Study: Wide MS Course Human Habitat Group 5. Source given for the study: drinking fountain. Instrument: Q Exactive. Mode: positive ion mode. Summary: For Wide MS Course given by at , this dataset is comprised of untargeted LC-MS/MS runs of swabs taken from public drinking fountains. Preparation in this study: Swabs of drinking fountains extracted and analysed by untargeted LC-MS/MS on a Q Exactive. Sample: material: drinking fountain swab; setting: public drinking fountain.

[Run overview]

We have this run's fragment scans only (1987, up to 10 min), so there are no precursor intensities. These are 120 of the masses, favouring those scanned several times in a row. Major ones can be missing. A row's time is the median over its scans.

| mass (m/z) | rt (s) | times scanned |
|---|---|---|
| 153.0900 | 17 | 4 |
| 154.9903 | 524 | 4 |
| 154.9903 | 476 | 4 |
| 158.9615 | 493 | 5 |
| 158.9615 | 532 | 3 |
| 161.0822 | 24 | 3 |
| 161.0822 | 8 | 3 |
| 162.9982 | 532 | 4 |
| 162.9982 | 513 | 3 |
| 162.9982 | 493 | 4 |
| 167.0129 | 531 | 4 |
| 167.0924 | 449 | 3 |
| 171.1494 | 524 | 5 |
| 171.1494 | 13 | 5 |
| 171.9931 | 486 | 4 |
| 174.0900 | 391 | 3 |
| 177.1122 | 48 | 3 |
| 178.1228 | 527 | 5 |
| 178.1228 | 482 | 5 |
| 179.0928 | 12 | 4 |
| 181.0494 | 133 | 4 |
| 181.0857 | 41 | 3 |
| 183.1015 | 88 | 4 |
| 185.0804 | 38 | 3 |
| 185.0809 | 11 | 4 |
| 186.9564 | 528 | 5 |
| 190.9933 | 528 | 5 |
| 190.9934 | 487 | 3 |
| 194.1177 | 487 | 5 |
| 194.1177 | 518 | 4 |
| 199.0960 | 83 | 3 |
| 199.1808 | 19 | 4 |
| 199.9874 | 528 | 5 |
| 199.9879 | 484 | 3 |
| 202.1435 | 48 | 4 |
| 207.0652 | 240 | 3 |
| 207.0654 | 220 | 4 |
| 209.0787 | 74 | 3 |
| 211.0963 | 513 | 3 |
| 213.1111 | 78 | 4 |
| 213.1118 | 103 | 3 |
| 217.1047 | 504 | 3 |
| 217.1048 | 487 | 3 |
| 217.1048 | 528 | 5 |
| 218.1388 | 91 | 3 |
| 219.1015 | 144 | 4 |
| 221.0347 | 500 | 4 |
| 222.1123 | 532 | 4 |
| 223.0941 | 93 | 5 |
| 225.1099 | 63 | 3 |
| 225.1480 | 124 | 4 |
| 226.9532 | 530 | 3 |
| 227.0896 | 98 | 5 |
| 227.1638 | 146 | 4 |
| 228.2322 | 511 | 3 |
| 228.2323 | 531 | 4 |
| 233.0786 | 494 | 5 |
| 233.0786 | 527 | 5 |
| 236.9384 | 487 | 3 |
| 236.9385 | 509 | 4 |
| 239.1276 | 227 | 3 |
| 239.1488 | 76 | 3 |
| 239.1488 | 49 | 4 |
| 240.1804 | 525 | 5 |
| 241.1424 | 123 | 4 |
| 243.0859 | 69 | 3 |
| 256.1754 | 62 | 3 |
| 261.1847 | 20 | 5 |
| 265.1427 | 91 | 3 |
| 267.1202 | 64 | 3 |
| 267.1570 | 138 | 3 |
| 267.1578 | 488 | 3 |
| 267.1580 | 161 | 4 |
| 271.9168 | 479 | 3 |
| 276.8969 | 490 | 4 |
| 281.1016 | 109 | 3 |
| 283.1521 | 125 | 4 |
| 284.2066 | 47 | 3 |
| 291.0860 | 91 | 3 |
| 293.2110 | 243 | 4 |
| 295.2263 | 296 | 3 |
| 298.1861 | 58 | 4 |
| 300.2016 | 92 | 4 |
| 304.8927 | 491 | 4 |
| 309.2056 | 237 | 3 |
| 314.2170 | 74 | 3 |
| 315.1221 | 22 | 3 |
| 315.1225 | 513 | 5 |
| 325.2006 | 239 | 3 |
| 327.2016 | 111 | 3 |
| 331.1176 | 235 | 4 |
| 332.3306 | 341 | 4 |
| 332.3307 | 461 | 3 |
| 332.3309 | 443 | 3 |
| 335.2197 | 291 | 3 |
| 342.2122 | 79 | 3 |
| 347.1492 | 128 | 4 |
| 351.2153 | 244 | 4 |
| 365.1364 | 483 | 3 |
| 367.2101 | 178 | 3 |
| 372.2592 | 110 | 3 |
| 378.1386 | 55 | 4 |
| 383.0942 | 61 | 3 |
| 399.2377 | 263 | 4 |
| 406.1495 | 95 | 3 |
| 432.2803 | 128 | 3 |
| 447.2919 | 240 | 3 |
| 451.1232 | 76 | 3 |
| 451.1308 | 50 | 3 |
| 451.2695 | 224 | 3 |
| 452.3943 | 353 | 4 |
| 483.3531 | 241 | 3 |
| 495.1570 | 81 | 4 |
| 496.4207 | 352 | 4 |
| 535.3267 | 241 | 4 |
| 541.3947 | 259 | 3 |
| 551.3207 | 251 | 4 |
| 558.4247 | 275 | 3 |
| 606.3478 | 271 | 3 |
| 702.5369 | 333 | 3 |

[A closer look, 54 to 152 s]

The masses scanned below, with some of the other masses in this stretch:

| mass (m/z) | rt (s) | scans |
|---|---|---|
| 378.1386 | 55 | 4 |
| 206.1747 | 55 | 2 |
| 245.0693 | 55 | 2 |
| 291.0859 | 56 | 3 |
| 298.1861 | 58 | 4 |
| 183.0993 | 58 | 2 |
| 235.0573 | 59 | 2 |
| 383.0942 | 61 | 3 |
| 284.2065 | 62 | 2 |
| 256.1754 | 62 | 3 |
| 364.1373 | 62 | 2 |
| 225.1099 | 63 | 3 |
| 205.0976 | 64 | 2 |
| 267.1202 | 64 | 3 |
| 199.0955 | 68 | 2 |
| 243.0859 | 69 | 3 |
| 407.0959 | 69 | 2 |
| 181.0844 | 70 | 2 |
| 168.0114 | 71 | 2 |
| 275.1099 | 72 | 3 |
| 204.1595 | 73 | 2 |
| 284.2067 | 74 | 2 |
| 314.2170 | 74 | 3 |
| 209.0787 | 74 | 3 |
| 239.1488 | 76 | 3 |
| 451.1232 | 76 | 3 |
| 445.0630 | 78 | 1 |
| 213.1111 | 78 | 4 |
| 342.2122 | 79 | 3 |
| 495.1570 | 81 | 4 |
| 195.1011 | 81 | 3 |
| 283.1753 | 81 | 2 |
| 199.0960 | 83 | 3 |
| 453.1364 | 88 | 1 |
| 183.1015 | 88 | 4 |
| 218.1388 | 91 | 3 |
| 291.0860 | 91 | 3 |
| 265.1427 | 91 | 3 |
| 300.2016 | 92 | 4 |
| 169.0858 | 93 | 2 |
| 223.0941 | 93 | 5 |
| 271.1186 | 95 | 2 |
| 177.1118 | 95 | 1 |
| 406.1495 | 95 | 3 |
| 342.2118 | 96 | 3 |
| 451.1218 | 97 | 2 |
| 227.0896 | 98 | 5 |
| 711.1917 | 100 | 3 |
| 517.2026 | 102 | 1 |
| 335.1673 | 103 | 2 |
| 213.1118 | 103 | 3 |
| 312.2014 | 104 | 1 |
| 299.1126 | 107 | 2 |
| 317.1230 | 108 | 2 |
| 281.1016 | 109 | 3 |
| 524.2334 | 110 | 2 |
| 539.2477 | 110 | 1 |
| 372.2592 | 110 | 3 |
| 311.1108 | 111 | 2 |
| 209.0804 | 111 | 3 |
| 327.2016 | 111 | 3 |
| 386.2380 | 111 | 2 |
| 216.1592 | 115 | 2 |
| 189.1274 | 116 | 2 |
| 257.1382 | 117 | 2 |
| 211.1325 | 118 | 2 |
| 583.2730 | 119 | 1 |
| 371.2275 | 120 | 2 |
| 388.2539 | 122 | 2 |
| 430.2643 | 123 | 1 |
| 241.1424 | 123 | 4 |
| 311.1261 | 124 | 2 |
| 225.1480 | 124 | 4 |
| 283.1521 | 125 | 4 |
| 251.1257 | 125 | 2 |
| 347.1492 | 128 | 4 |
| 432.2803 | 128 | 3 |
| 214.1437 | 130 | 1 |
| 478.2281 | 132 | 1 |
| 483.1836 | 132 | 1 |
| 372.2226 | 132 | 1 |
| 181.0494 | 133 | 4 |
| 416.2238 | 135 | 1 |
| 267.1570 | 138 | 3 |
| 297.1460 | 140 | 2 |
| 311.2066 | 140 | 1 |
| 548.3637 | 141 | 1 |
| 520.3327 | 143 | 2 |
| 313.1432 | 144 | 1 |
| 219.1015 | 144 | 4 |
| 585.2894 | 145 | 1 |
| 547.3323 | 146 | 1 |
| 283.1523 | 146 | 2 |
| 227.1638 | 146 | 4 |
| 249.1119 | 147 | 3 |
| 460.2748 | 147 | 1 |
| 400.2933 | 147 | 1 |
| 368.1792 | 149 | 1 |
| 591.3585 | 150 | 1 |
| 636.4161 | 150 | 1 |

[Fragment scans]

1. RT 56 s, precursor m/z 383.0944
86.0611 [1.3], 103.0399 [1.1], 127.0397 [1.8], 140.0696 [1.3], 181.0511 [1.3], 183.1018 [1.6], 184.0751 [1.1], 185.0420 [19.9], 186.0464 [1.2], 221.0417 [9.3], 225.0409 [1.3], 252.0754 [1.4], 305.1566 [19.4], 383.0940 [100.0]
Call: Ion C15H20NaO10+, likely [M+Na]+ of C15H20O10; structure open.
Assigned peaks: 383.0940 precursor | 221.0417 C9H10NaO5+ | 185.0420 C6H10NaO5+ | 183.1018 C10H15O3+ | 127.0397 C6H7O3+ | 103.0399 C4H7O3+
Chance of each structure for C15H20O10 [M+Na]+: 0.06 Glucosyringic acid, COc1cc(C(=O)O)cc(OC)c1OC1OC(CO)C(O)C(O)C1O | 0.06 Benzoic acid + 1O, 2MeO, O-Hex, COc1cc(C(=O)OC2OC(CO)C(O)C(O)C2O)cc(OC)c1O | 0.88 something else

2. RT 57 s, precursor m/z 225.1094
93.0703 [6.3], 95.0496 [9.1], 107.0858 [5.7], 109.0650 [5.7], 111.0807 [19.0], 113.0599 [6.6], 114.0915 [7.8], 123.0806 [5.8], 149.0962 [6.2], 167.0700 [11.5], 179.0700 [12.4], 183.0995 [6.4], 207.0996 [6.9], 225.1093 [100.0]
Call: Ion formula probably C10H18NaO4+. This scan alone may not settle the call.

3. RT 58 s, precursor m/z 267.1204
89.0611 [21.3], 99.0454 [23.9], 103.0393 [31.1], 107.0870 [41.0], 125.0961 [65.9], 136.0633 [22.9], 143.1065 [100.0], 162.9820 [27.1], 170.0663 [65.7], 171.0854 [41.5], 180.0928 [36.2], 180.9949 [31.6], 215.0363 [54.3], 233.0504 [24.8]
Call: Low-mass fragments fit 125.0961 C8H13O+, 103.0393 C4H7O3+.

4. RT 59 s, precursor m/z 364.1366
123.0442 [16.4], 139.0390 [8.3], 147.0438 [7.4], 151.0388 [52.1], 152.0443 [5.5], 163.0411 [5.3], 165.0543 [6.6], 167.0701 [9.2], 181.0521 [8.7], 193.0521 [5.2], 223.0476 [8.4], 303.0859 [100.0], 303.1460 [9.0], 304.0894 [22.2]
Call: Ion formula probably C18H22NO7+.
Assigned peaks: 303.0859 C16H15O6+ (loss of C2H7NO) | 167.0701 C9H11O3+ | 165.0543 C9H9O3+ | 151.0388 C8H7O3+ | 147.0438 C9H7O2+ | 139.0390 C7H7O3+ | 123.0442 C7H7O2+

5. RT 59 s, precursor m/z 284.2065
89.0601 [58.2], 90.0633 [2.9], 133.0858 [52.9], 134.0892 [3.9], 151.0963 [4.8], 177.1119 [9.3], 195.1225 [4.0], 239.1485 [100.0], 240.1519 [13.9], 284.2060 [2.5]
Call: Tentatively 3,6,9,12,15-Pentaoxaheptadecan-1-ol, CCOCCOCCOCCOCCOCCO (C12H26O6, [M+NH4]+). Likely class: Organooxygen compounds.
Assigned peaks: 284.2060 precursor | 239.1485 C10H23O6+ (loss of C2H7N) | 151.0963 C6H15O4+ | 89.0601 C4H9O2+
Chance of each structure for C12H26O6 [M+NH4]+: 0.55 3,6,9,12,15-Pentaoxaheptadecan-1-ol, CCOCCOCCOCCOCCOCCO | 0.45 something else

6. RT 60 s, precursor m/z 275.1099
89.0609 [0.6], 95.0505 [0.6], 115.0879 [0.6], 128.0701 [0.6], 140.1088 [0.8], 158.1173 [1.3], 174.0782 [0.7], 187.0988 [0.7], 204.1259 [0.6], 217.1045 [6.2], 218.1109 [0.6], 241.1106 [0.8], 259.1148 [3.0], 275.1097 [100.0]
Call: Ion formula probably C10H20NaO7+. This scan alone may not settle the call.

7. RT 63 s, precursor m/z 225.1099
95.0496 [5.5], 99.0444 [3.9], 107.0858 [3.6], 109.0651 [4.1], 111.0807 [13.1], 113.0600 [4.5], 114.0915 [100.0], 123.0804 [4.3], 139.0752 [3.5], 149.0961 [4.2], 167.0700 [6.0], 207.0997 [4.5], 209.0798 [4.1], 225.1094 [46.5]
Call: Ion formula probably C10H18NaO4+. Some main peaks are unassigned, so the spectrum may be mixed.

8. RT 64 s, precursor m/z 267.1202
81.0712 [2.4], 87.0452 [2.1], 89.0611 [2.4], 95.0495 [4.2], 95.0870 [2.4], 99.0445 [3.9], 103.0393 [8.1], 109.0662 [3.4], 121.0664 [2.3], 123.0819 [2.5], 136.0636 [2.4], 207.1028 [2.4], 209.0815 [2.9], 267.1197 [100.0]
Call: Ion formula probably C12H20NaO5+. This scan alone may not settle the call.

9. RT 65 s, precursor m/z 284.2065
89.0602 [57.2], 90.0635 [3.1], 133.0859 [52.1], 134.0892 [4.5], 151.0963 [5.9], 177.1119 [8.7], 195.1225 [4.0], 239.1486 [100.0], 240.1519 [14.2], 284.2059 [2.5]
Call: Tentatively 3,6,9,12,15-Pentaoxaheptadecan-1-ol, CCOCCOCCOCCOCCOCCO (C12H26O6, [M+NH4]+). Likely class: Organooxygen compounds.
Assigned peaks: 284.2059 precursor | 239.1486 C10H23O6+ (loss of C2H7N) | 195.1225 C8H19O5+ (loss of C4H11NO) | 151.0963 C6H15O4+ | 89.0602 C4H9O2+
Chance of each structure for C12H26O6 [M+NH4]+: 0.55 3,6,9,12,15-Pentaoxaheptadecan-1-ol, CCOCCOCCOCCOCCOCCO | 0.45 something else

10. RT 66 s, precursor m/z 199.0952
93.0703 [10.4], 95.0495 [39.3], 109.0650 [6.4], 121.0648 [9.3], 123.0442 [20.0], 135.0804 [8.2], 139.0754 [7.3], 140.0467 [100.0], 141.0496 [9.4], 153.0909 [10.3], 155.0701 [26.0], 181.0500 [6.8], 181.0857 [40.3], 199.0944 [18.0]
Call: Mass differences fit H2O to 181.0857, CH2O2 to 153.0909. Low-mass fragments fit 135.0804 C9H11O+, 123.0442 C7H7O2+, 121.0648 C8H9O+, 109.0650 C7H9O+, 95.0495 C6H7O+, 93.0703 C7H9+.

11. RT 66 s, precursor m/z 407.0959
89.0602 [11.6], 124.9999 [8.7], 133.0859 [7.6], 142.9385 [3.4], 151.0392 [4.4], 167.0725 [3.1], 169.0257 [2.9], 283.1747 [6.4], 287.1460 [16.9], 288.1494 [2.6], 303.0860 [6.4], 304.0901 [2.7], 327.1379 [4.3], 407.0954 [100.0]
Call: Low-mass fragments fit 89.0602 C4H9O2+. Commonly read as 89.0602 (polyethylene glycol unit), though other structures fit.

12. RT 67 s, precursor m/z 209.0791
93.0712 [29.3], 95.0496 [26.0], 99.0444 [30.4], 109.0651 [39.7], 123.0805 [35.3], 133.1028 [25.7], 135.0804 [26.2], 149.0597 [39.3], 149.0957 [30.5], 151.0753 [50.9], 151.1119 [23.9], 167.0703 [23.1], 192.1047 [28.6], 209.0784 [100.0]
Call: Ion formula probably C9H14NaO4+. May be an in-source fragment.
Assigned peaks: 209.0784 precursor | 167.0703 C9H11O3+ | 151.0753 C9H11O2+ | 149.0597 C9H9O2+ | 135.0804 C9H11O+ | 123.0805 C8H11O+ (loss of CH3NaO3) | 109.0651 C7H9O+ | 99.0444 C5H7O2+ | 95.0496 C6H7O+

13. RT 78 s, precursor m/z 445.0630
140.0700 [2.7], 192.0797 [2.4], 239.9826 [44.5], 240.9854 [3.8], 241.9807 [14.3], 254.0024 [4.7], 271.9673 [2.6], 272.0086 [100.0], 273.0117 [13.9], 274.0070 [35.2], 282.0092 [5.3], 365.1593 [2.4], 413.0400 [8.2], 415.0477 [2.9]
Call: Tentative formulas, best first: C19H17N4O5S2+, score 0.12.

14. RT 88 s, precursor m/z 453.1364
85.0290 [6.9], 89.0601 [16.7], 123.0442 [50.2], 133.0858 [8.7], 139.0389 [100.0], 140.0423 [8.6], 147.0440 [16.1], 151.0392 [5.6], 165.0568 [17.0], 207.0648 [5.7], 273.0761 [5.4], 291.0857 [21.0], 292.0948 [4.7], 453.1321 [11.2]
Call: Ion C21H25O11+, likely [M+H]+ of C21H24O11; structure open.
Assigned peaks: 291.0857 C15H15O6+ | 273.0761 C15H13O5+ | 207.0648 C11H11O4+ | 151.0392 C8H7O3+ | 147.0440 C9H7O2+ | 139.0389 C7H7O3+ | 123.0442 C7H7O2+ | 89.0601 C4H9O2+ | 85.0290 C4H5O2+
Chance of each structure for C21H24O11 [M+H]+: 0.50 Catechin 7-O-glucopyranoside, OCC1OC(Oc2cc(O)c3c(c2)OC(c2ccc(O)c(O)c2)C(O)C3)C(O)C(O)C1O | 0.17 Catechin-5-O-glucoside, OCC1OC(Oc2cc(O)cc3c2CC(O)C(c2ccc(O)c(O)c2)O3)C(O)C(O)C1O | 0.07 Catechin 4'-O-glucopyranoside, OCC1OC(Oc2ccc(C3Oc4cc(O)cc(O)c4CC3O)cc2O)C(O)C(O)C1O | 0.05 Catechin 3'-glucoside, OCC1OC(Oc2cc(C3Oc4cc(O)cc(O)c4CC3O)ccc2O)C(O)C(O)C1O | 0.21 something else

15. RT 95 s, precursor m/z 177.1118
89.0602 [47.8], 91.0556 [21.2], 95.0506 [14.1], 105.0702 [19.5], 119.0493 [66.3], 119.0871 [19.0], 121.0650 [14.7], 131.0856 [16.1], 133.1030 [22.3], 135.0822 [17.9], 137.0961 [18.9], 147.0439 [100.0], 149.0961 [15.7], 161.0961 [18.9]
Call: Ion C8H17O4+, likely [M+H]+ of C8H16O4; structure open. Some main peaks are unassigned, so the spectrum may be mixed.

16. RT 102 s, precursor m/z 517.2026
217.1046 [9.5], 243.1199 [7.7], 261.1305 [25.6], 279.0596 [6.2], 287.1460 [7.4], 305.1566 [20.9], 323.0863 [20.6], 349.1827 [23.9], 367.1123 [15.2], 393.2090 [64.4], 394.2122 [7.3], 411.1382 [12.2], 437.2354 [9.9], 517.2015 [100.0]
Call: Ion C18H39NaO13P+, likely [M+Na]+ of C18H39O13P; structure open. Likely class: Organic phosphoric acids and derivatives.
Assigned peaks: 517.2015 precursor | 437.2354 C18H38NaO10+ (loss of HPO3) | 411.1382 C14H29NaO10P+ | 393.2090 C16H34NaO9+ | 367.1123 C12H25NaO9P+ | 349.1827 C14H30NaO8+ | 323.0863 C10H21NaO8P+ | 305.1566 C12H26NaO7+ | 287.1460 C12H24NaO6+ | 279.0596 C8H17NaO7P+ | 261.1305 C10H22NaO6+ | 243.1199 C10H20NaO5+ | 217.1046 C8H18NaO5+
Chance of each structure for C18H39O13P [M+Na]+: 0.14 O=P(O)(O)OCCOCCOCCOCCOCCOCCOCCOCCOCCO (in silico) | 0.86 something else

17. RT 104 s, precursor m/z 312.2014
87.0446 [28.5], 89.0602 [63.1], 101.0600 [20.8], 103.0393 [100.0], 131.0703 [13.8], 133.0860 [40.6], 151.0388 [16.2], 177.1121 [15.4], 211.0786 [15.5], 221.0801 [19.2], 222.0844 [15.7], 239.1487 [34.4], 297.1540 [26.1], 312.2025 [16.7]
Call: Ion C13H30NO7+, likely [M+NH4]+ of C13H26O7; structure open.
Assigned peaks: 312.2025 precursor | 239.1487 C10H23O6+ (loss of C3H7NO) | 177.1121 C8H17O4+ | 151.0388 C8H7O3+ | 131.0703 C6H11O3+ | 103.0393 C4H7O3+ | 101.0600 C5H9O2+ | 89.0602 C4H9O2+ | 87.0446 C4H7O2+

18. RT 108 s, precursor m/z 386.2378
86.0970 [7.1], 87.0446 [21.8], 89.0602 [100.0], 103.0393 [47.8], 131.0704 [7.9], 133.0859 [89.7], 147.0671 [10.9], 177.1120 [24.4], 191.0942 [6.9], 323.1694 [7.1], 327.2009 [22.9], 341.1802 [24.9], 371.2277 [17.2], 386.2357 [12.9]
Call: Ion C16H36NO9+, likely [M+NH4]+ of C16H32O9; structure open.
Assigned peaks: 386.2357 precursor | 341.1802 C14H29O9+ (loss of C2H7N) | 327.2009 C14H31O8+ (loss of C2H5NO) | 323.1694 C14H27O8+ | 177.1120 C8H17O4+ | 131.0704 C6H11O3+ | 103.0393 C4H7O3+ | 89.0602 C4H9O2+ | 87.0446 C4H7O2+
Chance of each structure for C16H32O9 [M+NH4]+: 0.14 CCOC(=O)COCCOCCOCCOCCOCCOCCO | 0.86 something else

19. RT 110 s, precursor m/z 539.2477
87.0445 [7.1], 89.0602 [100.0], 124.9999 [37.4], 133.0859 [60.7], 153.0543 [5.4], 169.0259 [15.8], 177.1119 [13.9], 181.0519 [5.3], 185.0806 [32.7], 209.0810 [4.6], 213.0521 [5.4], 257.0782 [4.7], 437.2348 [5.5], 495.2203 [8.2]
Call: Ion C20H44O14P+, likely [M+H]+ of C20H43O14P; structure open.
Assigned peaks: 495.2203 C18H40O13P+ (loss of C2H4O) | 257.0782 C8H18O7P+ | 213.0521 C6H14O6P+ | 209.0810 C11H13O4+ | 185.0806 C9H13O4+ | 177.1119 C8H17O4+ | 169.0259 C4H10O5P+ | 153.0543 C8H9O3+ | 124.9999 C2H6O4P+ | 89.0602 C4H9O2+ | 87.0445 C4H7O2+
Chance of each structure for C20H43O14P [M+H]+: 0.09 O=P(O)(O)OCCOCCOCCOCCOCCOCCOCCOCCOCCOCCO (in silico) | 0.08 O=P(O)(OCCOCCOCCOCCOCCO)OCCOCCOCCOCCOCCO (in silico) | 0.83 something else

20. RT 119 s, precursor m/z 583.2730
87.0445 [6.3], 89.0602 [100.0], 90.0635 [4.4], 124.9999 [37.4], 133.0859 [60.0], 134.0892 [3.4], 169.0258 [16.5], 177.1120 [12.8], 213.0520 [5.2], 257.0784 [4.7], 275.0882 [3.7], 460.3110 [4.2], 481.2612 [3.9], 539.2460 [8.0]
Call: Ion C22H48O15P+, likely [M+H]+ of C22H47O15P; structure open. Likely class: Organic phosphoric acids and derivatives.
Assigned peaks: 539.2460 C20H44O14P+ (loss of C2H4O) | 257.0784 C8H18O7P+ | 213.0520 C6H14O6P+ | 177.1120 C8H17O4+ | 169.0258 C4H10O5P+ | 124.9999 C2H6O4P+ | 89.0602 C4H9O2+ | 87.0445 C4H7O2+
Chance of each structure for C22H47O15P [M+H]+: 0.20 O=P(O)(O)OCCOCCOCCOCCOCCOCCOCCOCCOCCOCCOCCO (in silico) | 0.80 something else

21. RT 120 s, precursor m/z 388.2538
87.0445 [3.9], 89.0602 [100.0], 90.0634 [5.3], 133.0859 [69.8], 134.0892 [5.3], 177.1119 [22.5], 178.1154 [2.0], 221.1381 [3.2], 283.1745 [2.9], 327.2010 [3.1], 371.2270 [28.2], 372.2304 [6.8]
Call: Best structure, with high confidence: Octaethylene glycol, OCCOCCOCCOCCOCCOCCOCCOCCO (C16H34O9, [M+NH4]+). Likely class: Organooxygen compounds.
Assigned peaks: 371.2270 C16H35O9+ (loss of NH3) | 177.1119 C8H17O4+ | 89.0602 C4H9O2+
Chance of each structure for C16H34O9 [M+NH4]+: 0.90 Octaethylene glycol, OCCOCCOCCOCCOCCOCCOCCOCCO | 0.10 something else

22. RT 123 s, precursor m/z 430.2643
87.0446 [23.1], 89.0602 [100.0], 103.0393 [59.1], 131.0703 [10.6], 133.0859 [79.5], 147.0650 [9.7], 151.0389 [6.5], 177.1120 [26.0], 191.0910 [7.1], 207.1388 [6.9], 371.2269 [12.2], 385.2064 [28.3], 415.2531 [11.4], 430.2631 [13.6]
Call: Ion C18H40NO10+, likely [M+NH4]+ of C18H36O10; structure open.
Assigned peaks: 430.2631 precursor | 385.2064 C16H33O10+ (loss of C2H7N) | 371.2269 C16H35O9+ (loss of C2H5NO) | 207.1388 C13H19O2+ | 191.0910 C8H15O5+ | 177.1120 C8H17O4+ | 151.0389 C8H7O3+ | 147.0650 C6H11O4+ | 131.0703 C6H11O3+ | 103.0393 C4H7O3+ | 89.0602 C4H9O2+ | 87.0446 C4H7O2+
Chance of each structure for C18H36O10 [M+NH4]+: 0.35 CCOC(=O)COCCOCCOCCOCCOCCOCCOCCO | 0.13 COC(=O)CCOCCOCCOCCOCCOCCOCCOCCO | 0.52 something else

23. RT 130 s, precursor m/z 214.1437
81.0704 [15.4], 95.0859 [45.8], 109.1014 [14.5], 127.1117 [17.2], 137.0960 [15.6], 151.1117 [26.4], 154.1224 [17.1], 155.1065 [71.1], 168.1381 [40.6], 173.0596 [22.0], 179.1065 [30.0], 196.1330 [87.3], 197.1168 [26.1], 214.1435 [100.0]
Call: Ion formula C11H20NO3+; adduct and structure open.
Assigned peaks: 214.1435 precursor | 197.1168 C11H17O3+ (loss of NH3) | 196.1330 C11H18NO2+ (loss of H2O) | 179.1065 C11H15O2+ (loss of H2O + NH3) | 168.1381 C10H18NO+ (loss of CH2O2) | 155.1065 C9H15O2+ (loss of C2H5NO) | 154.1224 C9H16NO+ (loss of C2H4O2) | 151.1117 C10H15O+ (loss of CH5NO2) | 137.0960 C9H13O+ (loss of C2H7NO2) | 127.1117 C8H15O+ (loss of C3H5NO2) | 109.1014 C8H13+ | 95.0859 C7H11+ | 81.0704 C6H9+

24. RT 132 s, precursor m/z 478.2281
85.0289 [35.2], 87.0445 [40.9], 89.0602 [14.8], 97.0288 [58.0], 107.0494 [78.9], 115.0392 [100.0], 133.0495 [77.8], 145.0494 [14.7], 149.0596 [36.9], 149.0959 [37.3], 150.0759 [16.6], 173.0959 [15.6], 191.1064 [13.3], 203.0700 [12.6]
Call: [M+NH4]+ of C21H32O11; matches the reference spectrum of CC(CCc1ccc(O)cc1)OC1OC(COC2OCC(O)(CO)C2O)C(O)C(O)C1O. Stereochemistry is not determined. Compound class: Lipids and lipid-like molecules / Fatty Acyls.
Assigned peaks: 203.0700 C12H11O3+ | 191.1064 C12H15O2+ | 173.0959 C12H13O+ | 150.0759 C5H12NO4+ | 149.0959 C10H13O+ | 149.0596 C9H9O2+ | 145.0494 C6H9O4+ | 133.0495 C5H9O4+ | 115.0392 C5H7O3+ | 107.0494 C7H7O+ | 97.0288 C5H5O2+ | 87.0445 C4H7O2+ | 85.0289 C4H5O2+

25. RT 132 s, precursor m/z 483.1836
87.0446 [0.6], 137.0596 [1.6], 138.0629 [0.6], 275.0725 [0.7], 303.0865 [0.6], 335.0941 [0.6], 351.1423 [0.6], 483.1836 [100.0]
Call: Comes out with scan 24, and together they fit one molecule, C21H32O11, as [M+NH4]+ there and [M+Na]+ here. The ion is then C21H32NaO11+.
Assigned peaks: 483.1836 precursor | 351.1423 C16H24NaO7+ | 335.0941 C11H20NaO10+ | 137.0596 C8H9O2+ | 87.0446 C4H7O2+

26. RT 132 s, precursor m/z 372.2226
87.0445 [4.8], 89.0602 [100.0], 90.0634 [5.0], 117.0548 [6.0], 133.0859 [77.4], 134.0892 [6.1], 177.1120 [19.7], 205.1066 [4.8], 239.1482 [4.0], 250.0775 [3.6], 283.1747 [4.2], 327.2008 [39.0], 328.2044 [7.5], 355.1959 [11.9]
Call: Ion C15H34NO9+, likely [M+NH4]+ of C15H30O9; structure open. Likely class: Carboxylic acids and derivatives.
Assigned peaks: 355.1959 C15H31O9+ (loss of NH3) | 327.2008 C14H31O8+ (loss of CH3NO) | 283.1747 C12H27O7+ (loss of C3H7NO2) | 177.1120 C8H17O4+ | 117.0548 C5H9O3+ | 89.0602 C4H9O2+ | 87.0445 C4H7O2+
Chance of each structure for C15H30O9 [M+NH4]+: 0.43 O=C(O)CCOCCOCCOCCOCCOCCOCCO | 0.09 COC(=O)COCCOCCOCCOCCOCCOCCO | 0.48 something else

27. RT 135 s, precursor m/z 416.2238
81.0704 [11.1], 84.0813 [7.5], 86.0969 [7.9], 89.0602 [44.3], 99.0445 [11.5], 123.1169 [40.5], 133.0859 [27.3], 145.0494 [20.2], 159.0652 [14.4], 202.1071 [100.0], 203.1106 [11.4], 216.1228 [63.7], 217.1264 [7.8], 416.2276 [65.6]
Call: Low-mass fragments fit 123.1169 C9H15+, 99.0445 C5H7O2+, 89.0602 C4H9O2+, 86.0969 C5H12N+, 84.0813 C5H10N+, 81.0704 C6H9+. Commonly read as 89.0602 (polyethylene glycol unit), though other structures fit.

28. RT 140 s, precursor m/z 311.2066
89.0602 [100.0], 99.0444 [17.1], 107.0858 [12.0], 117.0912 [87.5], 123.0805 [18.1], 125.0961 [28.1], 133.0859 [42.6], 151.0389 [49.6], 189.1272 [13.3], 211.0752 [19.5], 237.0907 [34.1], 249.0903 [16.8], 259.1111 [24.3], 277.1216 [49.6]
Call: Ion formula C14H31O7+; adduct and structure open. This ion alone may not settle the call.
Assigned peaks: 125.0961 C8H13O+ | 123.0805 C8H11O+ | 117.0912 C6H13O2+ | 107.0858 C8H11+ | 99.0444 C5H7O2+ | 89.0602 C4H9O2+

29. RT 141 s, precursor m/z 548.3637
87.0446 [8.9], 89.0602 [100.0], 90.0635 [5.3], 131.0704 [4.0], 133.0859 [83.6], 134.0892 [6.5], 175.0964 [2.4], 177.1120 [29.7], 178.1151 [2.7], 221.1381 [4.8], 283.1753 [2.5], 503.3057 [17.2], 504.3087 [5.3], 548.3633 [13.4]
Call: Ion C24H54NO12+, likely [M+NH4]+ of C24H50O12; structure open. Likely class: Organooxygen compounds.
Assigned peaks: 548.3633 precursor | 503.3057 C22H47O12+ (loss of C2H7N) | 221.1381 C10H21O5+ | 177.1120 C8H17O4+ | 131.0704 C6H11O3+ | 89.0602 C4H9O2+ | 87.0446 C4H7O2+
Chance of each structure for C24H50O12 [M+NH4]+: 0.13 CCOCCOCCOCCOCCOCCOCCOCCOCCOCCOCCOCCO (in silico) | 0.87 something else

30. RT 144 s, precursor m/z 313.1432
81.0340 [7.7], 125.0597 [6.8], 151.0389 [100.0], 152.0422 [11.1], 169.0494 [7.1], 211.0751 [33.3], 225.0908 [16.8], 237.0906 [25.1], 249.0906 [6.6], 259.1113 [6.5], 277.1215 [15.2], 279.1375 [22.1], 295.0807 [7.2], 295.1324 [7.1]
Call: Reads as metal adduct ion.

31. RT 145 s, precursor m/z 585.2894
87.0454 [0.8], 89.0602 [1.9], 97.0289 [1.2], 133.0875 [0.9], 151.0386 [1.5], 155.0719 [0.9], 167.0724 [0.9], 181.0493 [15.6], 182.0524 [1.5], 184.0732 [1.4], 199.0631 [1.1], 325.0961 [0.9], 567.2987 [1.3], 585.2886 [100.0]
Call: Low-mass fragments fit 97.0289 C5H5O2+, 89.0602 C4H9O2+.

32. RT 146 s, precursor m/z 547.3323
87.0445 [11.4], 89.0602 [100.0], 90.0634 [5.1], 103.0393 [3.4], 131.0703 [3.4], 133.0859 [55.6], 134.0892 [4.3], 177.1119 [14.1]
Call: Likely dodecaethylene glycol, OCCOCCOCCOCCOCCOCCOCCOCCOCCOCCOCCOCCO (C24H50O13, [M+H]+).
Assigned peaks: 177.1119 C8H17O4+ | 89.0602 C4H9O2+ | 87.0445 C4H7O2+
Chance of each structure for C24H50O13 [M+H]+: 0.84 dodecaethylene glycol, OCCOCCOCCOCCOCCOCCOCCOCCOCCOCCOCCOCCO | 0.16 something else

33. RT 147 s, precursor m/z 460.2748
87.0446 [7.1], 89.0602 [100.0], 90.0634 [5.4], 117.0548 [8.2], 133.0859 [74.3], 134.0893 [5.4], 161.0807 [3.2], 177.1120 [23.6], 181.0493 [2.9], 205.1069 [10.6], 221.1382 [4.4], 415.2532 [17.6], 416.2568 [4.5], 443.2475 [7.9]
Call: Ion C19H42NO11+, likely [M+NH4]+ of C19H38O11; structure open.
Assigned peaks: 443.2475 C19H39O11+ (loss of NH3) | 415.2532 C18H39O10+ (loss of CH3NO) | 221.1382 C10H21O5+ | 205.1069 C9H17O5+ | 177.1120 C8H17O4+ | 117.0548 C5H9O3+ | 89.0602 C4H9O2+ | 87.0446 C4H7O2+
Chance of each structure for C19H38O11 [M+NH4]+: 0.18 O=COCCOCCOCCOCCOCCOCCOCCOCCOCCO (in silico) | 0.12 O=C(O)CCOCCOCCOCCOCCOCCOCCOCCOCCO | 0.70 something else

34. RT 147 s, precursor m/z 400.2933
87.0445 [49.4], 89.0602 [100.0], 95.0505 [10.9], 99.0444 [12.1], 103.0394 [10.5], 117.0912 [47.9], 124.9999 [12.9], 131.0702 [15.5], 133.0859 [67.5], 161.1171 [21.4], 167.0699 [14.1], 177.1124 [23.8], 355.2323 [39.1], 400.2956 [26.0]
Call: Low-mass fragments fit 131.0702 C6H11O3+, 117.0912 C6H13O2+, 103.0394 C4H7O3+, 99.0444 C5H7O2+, 89.0602 C4H9O2+, 87.0445 C4H7O2+. Commonly read as 89.0602 (polyethylene glycol unit), though other structures fit.

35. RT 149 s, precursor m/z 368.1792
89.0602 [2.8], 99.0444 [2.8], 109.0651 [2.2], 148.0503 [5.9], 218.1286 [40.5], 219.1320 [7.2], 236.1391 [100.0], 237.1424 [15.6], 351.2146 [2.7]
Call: Ion C17H26N3O6+, likely [M+H]+ of C17H25N3O6; structure open.
Assigned peaks: 236.1391 C12H18N3O2+ | 218.1286 C12H16N3O+ | 148.0503 C7H6N3O+
Chance of each structure for C17H25N3O6 [M+H]+: 0.15 CCCCCC(O)c1cnc2ccn(C3OC(CO)C(O)C3O)c(=O)n12 (in silico) | 0.85 something else

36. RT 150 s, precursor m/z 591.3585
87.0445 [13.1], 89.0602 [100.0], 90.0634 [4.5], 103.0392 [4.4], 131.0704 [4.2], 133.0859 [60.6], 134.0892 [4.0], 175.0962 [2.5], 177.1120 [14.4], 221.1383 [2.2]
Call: Neutral formula C26H54O14 ([M+H]+); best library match HO-PEG13-OH, SMILES OCCOCCOCCOCCOCCOCCOCCOCCOCCOCCOCCOCCOCCO.
Assigned peaks: 221.1383 C10H21O5+ | 177.1120 C8H17O4+ | 175.0962 C8H15O4+ | 131.0704 C6H11O3+ | 89.0602 C4H9O2+ | 87.0445 C4H7O2+

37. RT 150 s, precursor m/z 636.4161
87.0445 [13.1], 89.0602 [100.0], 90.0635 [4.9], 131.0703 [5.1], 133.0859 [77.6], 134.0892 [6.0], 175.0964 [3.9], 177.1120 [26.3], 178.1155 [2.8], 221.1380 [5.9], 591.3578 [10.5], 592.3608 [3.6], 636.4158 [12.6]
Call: Ion C28H62NO14+, likely [M+NH4]+ of C28H58O14; structure open. Likely class: Organooxygen compounds.
Assigned peaks: 636.4158 precursor | 591.3578 C26H55O14+ (loss of C2H7N) | 221.1380 C10H21O5+ | 177.1120 C8H17O4+ | 131.0703 C6H11O3+ | 89.0602 C4H9O2+ | 87.0445 C4H7O2+
Chance of each structure for C28H58O14 [M+NH4]+: 0.19 CCOCCOCCOCCOCCOCCOCCOCCOCCOCCOCCOCCOCCOCCO | 0.13 OCCOCCOCCOCCOCCOCCOCCCCOCCOCCOCCOCCOCCOCCO (in silico) | 0.68 something else

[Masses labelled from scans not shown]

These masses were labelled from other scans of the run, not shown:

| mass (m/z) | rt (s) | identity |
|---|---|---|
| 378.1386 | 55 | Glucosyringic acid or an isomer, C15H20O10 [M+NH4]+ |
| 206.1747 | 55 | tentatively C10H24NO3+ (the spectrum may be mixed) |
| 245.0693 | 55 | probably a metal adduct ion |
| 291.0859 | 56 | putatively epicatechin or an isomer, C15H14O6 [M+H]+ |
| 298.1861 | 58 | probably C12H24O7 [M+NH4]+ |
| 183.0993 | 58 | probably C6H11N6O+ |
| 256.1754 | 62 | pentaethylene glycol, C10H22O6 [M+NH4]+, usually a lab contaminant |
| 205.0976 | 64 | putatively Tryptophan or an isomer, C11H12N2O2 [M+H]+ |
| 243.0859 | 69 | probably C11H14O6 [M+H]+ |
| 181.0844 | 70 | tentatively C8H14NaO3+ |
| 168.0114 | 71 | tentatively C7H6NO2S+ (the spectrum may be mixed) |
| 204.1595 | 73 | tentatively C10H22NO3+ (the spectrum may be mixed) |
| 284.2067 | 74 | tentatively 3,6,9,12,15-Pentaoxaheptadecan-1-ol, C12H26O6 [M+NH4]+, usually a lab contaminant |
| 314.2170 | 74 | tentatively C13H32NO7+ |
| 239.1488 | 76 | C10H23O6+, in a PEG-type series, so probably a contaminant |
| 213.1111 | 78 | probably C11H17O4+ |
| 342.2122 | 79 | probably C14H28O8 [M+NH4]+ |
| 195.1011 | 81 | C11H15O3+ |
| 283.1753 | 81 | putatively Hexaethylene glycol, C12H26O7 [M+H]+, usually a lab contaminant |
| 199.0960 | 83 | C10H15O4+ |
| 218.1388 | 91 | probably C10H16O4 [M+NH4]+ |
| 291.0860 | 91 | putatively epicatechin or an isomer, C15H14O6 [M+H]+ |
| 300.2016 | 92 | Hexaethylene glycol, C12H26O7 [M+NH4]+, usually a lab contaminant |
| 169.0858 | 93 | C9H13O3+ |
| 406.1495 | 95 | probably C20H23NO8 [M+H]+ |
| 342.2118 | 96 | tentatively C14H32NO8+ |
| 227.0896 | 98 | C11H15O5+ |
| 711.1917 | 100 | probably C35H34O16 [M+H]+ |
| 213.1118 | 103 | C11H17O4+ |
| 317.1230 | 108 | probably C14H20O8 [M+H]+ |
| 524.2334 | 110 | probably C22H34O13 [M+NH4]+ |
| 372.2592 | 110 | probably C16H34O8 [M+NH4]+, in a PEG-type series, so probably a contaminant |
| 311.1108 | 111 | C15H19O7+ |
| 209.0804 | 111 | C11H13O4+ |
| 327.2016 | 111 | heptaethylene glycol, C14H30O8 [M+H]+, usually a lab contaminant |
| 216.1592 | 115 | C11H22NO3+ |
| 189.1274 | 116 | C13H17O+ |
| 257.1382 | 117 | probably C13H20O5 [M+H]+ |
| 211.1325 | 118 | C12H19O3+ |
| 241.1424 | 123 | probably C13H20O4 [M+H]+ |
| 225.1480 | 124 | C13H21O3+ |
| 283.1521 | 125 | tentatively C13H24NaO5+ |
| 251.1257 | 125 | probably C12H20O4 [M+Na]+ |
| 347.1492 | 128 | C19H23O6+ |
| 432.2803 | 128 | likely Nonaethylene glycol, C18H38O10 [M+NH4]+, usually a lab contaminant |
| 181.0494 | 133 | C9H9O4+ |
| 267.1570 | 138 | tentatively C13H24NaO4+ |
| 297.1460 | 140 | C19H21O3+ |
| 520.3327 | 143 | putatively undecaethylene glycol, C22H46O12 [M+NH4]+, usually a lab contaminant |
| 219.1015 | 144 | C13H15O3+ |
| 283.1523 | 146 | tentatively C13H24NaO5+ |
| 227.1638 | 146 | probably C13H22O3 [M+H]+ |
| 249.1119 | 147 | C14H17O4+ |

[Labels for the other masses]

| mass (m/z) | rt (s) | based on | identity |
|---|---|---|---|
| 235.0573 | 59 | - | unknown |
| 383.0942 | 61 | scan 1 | probably C15H20O10 [M+Na]+ |
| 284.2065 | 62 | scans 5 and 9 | tentatively 3,6,9,12,15-Pentaoxaheptadecan-1-ol, C12H26O6 [M+NH4]+, usually a lab contaminant |
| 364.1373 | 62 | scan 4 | tentatively C18H22NO7+ |
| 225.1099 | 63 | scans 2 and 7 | tentatively C10H18NaO4+ |
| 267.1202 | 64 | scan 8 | tentatively C12H20NaO5+ |
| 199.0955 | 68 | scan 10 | unknown |
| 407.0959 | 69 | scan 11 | unknown |
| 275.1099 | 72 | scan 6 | tentatively C10H20NaO7+ |
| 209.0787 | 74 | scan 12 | tentatively C9H14NaO4+ |
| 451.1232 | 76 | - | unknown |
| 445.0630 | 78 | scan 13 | unknown |
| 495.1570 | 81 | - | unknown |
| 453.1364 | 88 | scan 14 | probably C21H24O11 [M+H]+ |
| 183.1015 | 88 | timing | probably [M+H-H2O]+ of the molecule that gives 218.1388 (C10H16O4) |
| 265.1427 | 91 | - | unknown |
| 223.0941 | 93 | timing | probably [M+Na]+ of the molecule that gives 218.1388 (C10H16O4) |
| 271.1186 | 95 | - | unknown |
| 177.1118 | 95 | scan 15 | probably C8H16O4 [M+H]+ (the spectrum may be mixed) |
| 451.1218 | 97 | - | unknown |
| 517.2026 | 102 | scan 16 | probably C18H39O13P [M+Na]+ |
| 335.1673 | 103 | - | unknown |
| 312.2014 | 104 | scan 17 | probably C13H26O7 [M+NH4]+ |
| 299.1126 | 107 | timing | probably [M+H-H2O]+ of the molecule that gives 317.1230 (C14H20O8) |
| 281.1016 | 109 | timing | probably [M+H-2H2O]+ of the molecule that gives 317.1230 (C14H20O8) |
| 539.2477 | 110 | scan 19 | probably C20H43O14P [M+H]+ |
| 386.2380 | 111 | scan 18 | probably C16H32O9 [M+NH4]+ |
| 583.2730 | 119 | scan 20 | probably C22H47O15P [M+H]+ |
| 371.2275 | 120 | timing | probably [M+H]+ of the molecule that gives 388.2539 (Octaethylene glycol), usually a lab contaminant |
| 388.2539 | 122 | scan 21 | Octaethylene glycol, C16H34O9 [M+NH4]+, usually a lab contaminant |
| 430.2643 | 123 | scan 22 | probably C18H36O10 [M+NH4]+ |
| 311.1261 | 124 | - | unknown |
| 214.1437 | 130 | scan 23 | C11H20NO3+ |
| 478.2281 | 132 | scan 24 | putatively CC(CCc1ccc(O)cc1)OC1OC(COC2OCC(O)(CO)C2O)C(O)C(O)C1O or an isomer, C21H32O11 [M+NH4]+ |
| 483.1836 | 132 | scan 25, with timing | probably [M+Na]+ of the molecule that gives 478.2281 (C21H32O11) |
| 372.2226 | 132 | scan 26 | probably C15H30O9 [M+NH4]+ |
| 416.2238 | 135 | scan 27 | unknown |
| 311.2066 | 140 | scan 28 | probably C14H31O7+ |
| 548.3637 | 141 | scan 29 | probably C24H50O12 [M+NH4]+, in a PEG-type series, so probably a contaminant |
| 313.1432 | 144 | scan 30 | probably a metal adduct ion |
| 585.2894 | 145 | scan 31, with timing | probably [M+K]+ of the molecule that gives 547.3323 (likely dodecaethylene glycol), usually a lab contaminant |
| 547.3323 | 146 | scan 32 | likely dodecaethylene glycol, C24H50O13 [M+H]+, usually a lab contaminant |
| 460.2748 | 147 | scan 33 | probably C19H38O11 [M+NH4]+ |
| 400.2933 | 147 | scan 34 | unknown |
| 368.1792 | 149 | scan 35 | probably C17H25N3O6 [M+H]+ |
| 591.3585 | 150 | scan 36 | putatively HO-PEG13-OH, C26H54O14 [M+H]+, usually a lab contaminant |
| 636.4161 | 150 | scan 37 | probably C28H58O14 [M+NH4]+, in a PEG-type series, so probably a contaminant |

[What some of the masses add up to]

- At 91 s, 3 masses probably come from one molecule, C10H16O4: 218.1388 [M+NH4]+, 223.0941 [M+Na]+ and 183.1015 [M+H-H2O]+.
- At 108 s, 3 masses probably come from one molecule, C14H20O8: 317.1230 [M+H]+, 299.1126 [M+H-H2O]+ and 281.1016 [M+H-2H2O]+.
- At 122 s, 2 masses probably come from one molecule, Octaethylene glycol (C16H34O9), usually a lab contaminant: 388.2539 [M+NH4]+ and 371.2275 [M+H]+.
- At 132 s, 2 masses probably come from one molecule, putatively CC(CCc1ccc(O)cc1)OC1OC(COC2OCC(O)(CO)C2O)C(O)C(O)C1O or an isomer (C21H32O11): 478.2281 [M+NH4]+ and 483.1836 [M+Na]+.
- At 146 s, 2 masses probably come from one molecule, likely dodecaethylene glycol (C24H50O13), usually a lab contaminant: 547.3323 [M+H]+ and 585.2894 [M+K]+.